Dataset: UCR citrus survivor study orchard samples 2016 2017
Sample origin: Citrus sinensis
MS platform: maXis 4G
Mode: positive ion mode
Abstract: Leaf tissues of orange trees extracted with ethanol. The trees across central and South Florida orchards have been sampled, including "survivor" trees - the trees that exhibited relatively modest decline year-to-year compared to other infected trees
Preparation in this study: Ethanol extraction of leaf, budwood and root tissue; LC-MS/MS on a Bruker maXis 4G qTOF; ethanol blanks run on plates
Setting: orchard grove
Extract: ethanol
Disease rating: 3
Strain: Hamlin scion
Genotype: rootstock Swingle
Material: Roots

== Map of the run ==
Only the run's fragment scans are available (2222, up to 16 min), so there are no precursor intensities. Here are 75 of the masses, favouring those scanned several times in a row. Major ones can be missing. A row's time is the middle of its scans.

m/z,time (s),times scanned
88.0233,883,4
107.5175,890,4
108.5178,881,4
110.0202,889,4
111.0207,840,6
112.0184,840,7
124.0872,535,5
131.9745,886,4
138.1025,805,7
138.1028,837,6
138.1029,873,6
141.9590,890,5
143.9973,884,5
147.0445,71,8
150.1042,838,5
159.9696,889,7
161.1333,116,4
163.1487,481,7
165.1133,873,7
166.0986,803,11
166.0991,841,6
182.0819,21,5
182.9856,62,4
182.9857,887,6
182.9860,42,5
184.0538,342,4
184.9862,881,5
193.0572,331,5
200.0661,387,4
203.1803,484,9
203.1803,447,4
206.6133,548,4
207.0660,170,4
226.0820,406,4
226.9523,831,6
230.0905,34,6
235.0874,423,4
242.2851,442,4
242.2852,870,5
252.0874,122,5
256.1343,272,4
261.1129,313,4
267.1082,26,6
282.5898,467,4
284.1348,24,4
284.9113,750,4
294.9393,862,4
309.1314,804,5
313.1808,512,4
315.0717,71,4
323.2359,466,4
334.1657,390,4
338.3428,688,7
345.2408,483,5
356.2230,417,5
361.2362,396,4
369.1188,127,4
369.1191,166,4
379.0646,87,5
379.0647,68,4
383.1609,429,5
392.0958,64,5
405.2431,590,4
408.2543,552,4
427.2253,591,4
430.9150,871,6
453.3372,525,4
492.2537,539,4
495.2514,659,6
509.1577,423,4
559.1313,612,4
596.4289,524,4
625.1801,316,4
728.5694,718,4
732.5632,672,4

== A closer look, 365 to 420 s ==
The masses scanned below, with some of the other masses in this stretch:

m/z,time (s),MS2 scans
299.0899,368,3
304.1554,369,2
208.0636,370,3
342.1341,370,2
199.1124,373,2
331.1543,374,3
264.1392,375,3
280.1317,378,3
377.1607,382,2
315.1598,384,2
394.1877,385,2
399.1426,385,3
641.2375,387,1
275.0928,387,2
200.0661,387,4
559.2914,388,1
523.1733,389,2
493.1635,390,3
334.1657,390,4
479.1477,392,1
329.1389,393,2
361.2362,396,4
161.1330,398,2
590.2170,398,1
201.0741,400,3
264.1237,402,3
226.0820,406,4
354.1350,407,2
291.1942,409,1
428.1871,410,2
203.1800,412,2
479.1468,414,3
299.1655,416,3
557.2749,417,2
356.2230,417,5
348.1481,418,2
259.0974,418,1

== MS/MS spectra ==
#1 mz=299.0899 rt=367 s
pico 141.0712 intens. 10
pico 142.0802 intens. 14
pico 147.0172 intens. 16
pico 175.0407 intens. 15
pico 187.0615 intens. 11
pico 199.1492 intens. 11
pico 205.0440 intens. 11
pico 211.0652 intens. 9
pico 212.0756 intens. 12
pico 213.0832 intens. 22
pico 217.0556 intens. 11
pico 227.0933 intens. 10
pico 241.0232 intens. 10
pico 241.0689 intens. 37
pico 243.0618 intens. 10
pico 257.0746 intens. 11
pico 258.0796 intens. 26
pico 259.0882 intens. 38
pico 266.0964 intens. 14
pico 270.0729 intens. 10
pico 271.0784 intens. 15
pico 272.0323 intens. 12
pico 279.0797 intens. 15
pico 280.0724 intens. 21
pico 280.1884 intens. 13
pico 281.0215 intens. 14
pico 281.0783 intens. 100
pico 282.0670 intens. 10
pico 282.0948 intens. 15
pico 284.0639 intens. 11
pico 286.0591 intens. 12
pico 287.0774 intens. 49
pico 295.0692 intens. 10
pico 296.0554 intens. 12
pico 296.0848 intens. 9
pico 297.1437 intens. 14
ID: Precursor loses H2O to 281.0783. Tentative composition C15H16NaO5+. This scan alone may not settle the call. Some main peaks are unassigned, so the spectrum may be mixed.

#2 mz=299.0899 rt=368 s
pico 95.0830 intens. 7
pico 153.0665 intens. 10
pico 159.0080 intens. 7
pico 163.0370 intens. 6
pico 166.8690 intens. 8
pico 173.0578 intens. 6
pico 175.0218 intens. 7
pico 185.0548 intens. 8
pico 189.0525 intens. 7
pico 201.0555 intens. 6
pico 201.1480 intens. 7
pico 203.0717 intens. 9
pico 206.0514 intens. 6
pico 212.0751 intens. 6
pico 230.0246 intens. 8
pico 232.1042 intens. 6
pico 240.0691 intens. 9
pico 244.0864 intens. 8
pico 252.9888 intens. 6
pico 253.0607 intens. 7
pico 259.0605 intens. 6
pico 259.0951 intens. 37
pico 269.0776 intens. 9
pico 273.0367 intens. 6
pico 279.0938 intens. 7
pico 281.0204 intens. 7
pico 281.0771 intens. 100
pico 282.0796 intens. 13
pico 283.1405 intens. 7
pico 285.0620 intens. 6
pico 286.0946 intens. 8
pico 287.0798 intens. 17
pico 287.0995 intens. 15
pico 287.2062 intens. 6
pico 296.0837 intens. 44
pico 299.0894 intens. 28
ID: Tentative composition C15H16NaO5+. (p = 0.69).
Ranked candidates for C15H16O5 [M+Na]+:
Lactucin, C=C1C(=O)OC2C3C(CO)=CC(=O)C3=C(C)CC(O)C12 0.25
none of these 0.75

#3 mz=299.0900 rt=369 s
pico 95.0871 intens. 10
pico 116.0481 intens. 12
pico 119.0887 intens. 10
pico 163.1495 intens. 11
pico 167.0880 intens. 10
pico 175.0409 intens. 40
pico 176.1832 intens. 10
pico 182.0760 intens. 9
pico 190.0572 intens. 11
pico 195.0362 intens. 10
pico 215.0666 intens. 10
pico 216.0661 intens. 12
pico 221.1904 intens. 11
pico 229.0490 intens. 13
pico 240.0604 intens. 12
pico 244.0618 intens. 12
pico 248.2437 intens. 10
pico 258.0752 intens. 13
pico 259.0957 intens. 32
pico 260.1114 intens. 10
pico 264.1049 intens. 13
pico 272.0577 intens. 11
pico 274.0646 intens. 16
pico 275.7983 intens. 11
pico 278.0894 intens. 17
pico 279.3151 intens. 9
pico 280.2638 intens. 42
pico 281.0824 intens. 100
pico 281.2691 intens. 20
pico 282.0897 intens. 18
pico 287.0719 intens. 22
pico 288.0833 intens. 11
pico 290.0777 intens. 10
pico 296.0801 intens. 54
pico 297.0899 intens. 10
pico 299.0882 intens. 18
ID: Tentative composition C15H16NaO5+. This scan alone may not settle the call. Some main peaks are unassigned, so the spectrum may be mixed.

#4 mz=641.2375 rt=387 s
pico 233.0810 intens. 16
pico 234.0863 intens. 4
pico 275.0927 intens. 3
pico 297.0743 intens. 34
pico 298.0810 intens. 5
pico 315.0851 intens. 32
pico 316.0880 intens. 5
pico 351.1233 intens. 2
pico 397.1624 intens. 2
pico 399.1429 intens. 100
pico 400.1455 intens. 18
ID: Formula candidates: C37H37O10+ 0.19.

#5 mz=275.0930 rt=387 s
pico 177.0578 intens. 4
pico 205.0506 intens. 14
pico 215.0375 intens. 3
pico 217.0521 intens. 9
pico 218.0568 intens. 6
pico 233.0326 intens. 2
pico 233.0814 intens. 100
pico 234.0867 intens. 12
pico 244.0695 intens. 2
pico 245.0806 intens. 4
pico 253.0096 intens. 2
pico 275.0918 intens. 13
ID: Composition C15H15O5+; not identified further. (p = 1.00)

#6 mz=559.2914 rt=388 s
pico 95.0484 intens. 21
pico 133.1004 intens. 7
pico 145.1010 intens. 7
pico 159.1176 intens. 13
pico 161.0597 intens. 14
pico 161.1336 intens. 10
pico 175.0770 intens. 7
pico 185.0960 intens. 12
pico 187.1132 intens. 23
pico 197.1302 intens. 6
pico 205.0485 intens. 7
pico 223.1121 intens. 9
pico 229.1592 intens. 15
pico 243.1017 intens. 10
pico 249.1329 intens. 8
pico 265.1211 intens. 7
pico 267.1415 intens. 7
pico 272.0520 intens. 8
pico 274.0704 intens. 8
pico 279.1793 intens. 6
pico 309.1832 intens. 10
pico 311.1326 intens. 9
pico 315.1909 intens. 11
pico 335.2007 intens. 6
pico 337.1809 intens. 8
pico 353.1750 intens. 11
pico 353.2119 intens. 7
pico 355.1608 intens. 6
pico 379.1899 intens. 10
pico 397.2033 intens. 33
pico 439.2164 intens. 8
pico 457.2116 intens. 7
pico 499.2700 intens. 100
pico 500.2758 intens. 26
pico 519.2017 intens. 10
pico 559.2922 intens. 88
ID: Precursor loses C2H4O2 to 499.2700. By mass alone: 159.1176 C12H15+, 145.1010 C11H13+.

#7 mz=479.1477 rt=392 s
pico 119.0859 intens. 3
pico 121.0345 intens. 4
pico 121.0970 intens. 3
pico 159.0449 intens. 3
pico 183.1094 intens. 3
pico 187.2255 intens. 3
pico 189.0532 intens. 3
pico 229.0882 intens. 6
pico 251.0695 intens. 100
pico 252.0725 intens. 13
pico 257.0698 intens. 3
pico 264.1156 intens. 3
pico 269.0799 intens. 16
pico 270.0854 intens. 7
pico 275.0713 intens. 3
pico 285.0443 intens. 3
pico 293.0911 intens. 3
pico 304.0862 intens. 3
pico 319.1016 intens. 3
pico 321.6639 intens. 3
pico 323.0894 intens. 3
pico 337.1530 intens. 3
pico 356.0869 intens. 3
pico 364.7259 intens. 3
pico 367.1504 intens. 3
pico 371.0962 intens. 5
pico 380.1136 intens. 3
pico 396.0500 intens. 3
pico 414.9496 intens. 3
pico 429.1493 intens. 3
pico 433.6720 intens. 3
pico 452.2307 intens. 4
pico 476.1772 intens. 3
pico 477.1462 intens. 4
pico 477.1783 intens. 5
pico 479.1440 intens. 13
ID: Composition C28H24NaO6+; not identified further. (p = 0.99)

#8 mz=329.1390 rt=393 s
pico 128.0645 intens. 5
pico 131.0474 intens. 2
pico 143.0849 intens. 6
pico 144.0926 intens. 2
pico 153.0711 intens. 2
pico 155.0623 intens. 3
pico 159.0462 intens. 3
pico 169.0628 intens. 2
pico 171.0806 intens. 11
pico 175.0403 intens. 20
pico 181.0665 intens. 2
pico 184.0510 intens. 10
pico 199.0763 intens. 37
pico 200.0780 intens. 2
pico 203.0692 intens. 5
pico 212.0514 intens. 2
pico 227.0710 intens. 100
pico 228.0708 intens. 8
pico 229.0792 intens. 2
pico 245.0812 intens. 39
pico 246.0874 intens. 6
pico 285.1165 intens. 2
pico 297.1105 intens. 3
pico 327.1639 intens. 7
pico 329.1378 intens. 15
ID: Level 3: related to the [M+H-H2O]+ ion of Isolaserpitin, CC=C(C)C(=O)OC1C(O)c2c(ccc3ccc(=O)oc23)OC1(C)C, with +H2 (+2.0157 Da). (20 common, 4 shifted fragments) That gives C19H21O5+. The scaffold is a hypothesis.

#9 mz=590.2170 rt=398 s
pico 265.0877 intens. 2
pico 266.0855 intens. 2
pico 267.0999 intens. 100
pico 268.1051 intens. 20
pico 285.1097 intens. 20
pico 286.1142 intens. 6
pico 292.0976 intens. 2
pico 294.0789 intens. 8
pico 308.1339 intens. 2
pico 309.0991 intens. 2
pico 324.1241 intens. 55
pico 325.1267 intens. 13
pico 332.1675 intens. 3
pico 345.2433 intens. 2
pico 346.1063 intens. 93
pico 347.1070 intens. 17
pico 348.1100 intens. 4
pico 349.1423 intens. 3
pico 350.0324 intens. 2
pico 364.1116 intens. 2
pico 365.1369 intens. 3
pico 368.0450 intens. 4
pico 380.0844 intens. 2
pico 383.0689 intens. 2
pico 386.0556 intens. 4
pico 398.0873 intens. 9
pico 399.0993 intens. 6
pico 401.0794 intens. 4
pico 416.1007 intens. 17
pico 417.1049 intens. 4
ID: Fragment formulas: 401.0794 C25H14NaO4+, 399.0993 C26H16NaO3+, 324.1241 C19H18NO4+. Tentative composition C34H33NNaO7+. (p = 0.65)

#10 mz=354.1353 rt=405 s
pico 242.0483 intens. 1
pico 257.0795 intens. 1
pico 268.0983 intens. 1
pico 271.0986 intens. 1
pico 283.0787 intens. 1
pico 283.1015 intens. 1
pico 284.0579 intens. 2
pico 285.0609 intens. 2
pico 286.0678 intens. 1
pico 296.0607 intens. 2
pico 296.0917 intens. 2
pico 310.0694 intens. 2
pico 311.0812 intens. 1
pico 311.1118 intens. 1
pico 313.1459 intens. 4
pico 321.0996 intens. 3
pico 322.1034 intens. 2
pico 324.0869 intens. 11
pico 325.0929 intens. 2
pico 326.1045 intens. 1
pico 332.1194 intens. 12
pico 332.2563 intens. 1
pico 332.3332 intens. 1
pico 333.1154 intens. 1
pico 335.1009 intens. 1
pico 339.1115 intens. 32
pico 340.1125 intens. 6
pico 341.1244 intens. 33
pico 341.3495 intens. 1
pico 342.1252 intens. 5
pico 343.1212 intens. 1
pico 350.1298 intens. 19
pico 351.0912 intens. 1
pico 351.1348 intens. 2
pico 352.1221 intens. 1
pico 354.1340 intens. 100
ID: Composition C20H20NO5+; not identified further. (p = 0.97) Class: Quinolines and derivatives.

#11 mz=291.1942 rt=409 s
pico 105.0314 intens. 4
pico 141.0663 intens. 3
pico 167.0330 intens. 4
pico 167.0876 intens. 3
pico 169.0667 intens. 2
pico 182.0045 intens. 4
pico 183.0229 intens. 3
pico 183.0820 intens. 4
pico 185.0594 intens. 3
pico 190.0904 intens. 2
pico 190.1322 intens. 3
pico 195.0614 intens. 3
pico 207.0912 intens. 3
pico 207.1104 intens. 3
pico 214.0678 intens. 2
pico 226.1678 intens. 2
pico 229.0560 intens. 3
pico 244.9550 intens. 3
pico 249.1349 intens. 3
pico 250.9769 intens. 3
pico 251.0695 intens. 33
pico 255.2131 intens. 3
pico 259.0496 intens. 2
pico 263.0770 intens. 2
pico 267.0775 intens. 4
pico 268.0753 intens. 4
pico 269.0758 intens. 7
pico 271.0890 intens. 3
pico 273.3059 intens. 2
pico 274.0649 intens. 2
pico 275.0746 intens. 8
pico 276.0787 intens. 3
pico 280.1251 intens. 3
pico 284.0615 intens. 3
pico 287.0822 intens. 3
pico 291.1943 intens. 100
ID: Tentative composition C16H28NaO3+. Another ion of the same compound would help confirm this.

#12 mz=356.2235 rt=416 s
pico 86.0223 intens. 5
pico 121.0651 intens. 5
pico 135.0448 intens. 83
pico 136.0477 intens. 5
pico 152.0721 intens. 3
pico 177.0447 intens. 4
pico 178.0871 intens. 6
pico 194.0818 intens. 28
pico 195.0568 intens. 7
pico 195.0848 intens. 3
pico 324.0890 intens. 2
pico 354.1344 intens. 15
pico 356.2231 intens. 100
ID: Assigned ions: 194.0818 C10H12NO3+, 178.0871 C10H12NO2+, 135.0448 C8H7O2+, 121.0651 C8H9O+, 86.0223 C3H4NO2+. Composition C22H30NO3+; not identified further. (p = 0.93)

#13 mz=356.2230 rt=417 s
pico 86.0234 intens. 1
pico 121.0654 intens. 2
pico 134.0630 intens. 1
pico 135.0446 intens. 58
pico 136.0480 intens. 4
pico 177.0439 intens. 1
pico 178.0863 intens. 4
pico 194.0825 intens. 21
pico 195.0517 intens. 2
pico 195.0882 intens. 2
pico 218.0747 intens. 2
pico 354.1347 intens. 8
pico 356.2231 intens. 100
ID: Composition C22H30NO3+; not identified further. (p = 0.93)

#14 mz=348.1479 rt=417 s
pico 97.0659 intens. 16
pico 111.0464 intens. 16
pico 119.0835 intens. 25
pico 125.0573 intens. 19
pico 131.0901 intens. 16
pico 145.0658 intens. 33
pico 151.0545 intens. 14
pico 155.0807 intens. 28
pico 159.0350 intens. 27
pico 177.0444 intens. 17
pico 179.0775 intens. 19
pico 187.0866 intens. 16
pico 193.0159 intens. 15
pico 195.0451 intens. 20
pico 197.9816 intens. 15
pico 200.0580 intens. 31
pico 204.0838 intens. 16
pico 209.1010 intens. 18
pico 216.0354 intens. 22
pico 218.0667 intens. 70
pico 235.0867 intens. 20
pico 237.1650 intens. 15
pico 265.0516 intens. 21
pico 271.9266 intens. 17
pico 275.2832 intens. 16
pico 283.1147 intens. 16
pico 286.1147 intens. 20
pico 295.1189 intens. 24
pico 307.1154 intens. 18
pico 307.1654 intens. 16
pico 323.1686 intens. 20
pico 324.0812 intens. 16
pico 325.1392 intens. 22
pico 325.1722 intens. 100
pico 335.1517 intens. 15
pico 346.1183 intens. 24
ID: By mass alone: 97.0659 C6H9O+.

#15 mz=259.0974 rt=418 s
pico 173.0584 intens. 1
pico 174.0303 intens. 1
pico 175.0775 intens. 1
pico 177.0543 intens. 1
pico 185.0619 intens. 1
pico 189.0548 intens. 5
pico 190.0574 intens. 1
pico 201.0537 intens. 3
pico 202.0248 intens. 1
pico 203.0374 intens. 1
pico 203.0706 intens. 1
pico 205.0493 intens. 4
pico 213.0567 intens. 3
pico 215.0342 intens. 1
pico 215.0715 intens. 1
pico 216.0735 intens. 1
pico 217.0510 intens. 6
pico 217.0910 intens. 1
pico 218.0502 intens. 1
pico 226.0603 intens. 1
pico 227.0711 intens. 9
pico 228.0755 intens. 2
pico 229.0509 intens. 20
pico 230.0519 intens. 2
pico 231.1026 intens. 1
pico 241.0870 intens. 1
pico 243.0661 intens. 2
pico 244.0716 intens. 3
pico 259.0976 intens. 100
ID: Composition C15H15O4+; not identified further. (p = 1.00)

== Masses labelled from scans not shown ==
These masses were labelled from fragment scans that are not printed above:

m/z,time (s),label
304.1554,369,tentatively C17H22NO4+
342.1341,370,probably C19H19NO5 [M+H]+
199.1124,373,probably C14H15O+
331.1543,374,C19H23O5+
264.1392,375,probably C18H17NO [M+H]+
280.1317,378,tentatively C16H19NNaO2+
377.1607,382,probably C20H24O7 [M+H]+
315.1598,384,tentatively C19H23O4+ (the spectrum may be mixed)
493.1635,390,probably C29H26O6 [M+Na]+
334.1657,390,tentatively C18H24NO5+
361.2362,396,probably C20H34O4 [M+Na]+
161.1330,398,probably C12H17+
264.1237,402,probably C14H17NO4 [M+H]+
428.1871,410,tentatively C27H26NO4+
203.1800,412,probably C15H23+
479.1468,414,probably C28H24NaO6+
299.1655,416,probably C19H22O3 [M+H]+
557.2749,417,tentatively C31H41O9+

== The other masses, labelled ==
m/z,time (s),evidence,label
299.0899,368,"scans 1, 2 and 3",tentatively C15H16NaO5+ (the spectrum may be mixed)
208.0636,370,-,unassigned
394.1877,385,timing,probably [M+NH4]+ of the molecule that gives 377.1607 (C20H24O7)
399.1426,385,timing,probably [M+Na]+ of the molecule that gives 377.1607 (C20H24O7)
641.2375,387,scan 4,unassigned
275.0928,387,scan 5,C15H15O5+
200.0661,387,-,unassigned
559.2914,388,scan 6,unassigned
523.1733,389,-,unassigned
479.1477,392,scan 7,C28H24NaO6+
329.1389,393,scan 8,C19H21O5+
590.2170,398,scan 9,tentatively C34H33NNaO7+
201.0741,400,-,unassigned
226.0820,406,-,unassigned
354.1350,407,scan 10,C20H20NO5+
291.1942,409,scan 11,tentatively C16H28NaO3+
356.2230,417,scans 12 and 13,C22H30NO3+
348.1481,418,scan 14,unassigned
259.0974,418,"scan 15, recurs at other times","C15H15O4+ (perhaps background, or a peak's tail)"

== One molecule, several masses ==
- At 382 s, 3 masses probably come from one molecule, C20H24O7: 377.1607 [M+H]+, 399.1426 [M+Na]+ and 394.1877 [M+NH4]+.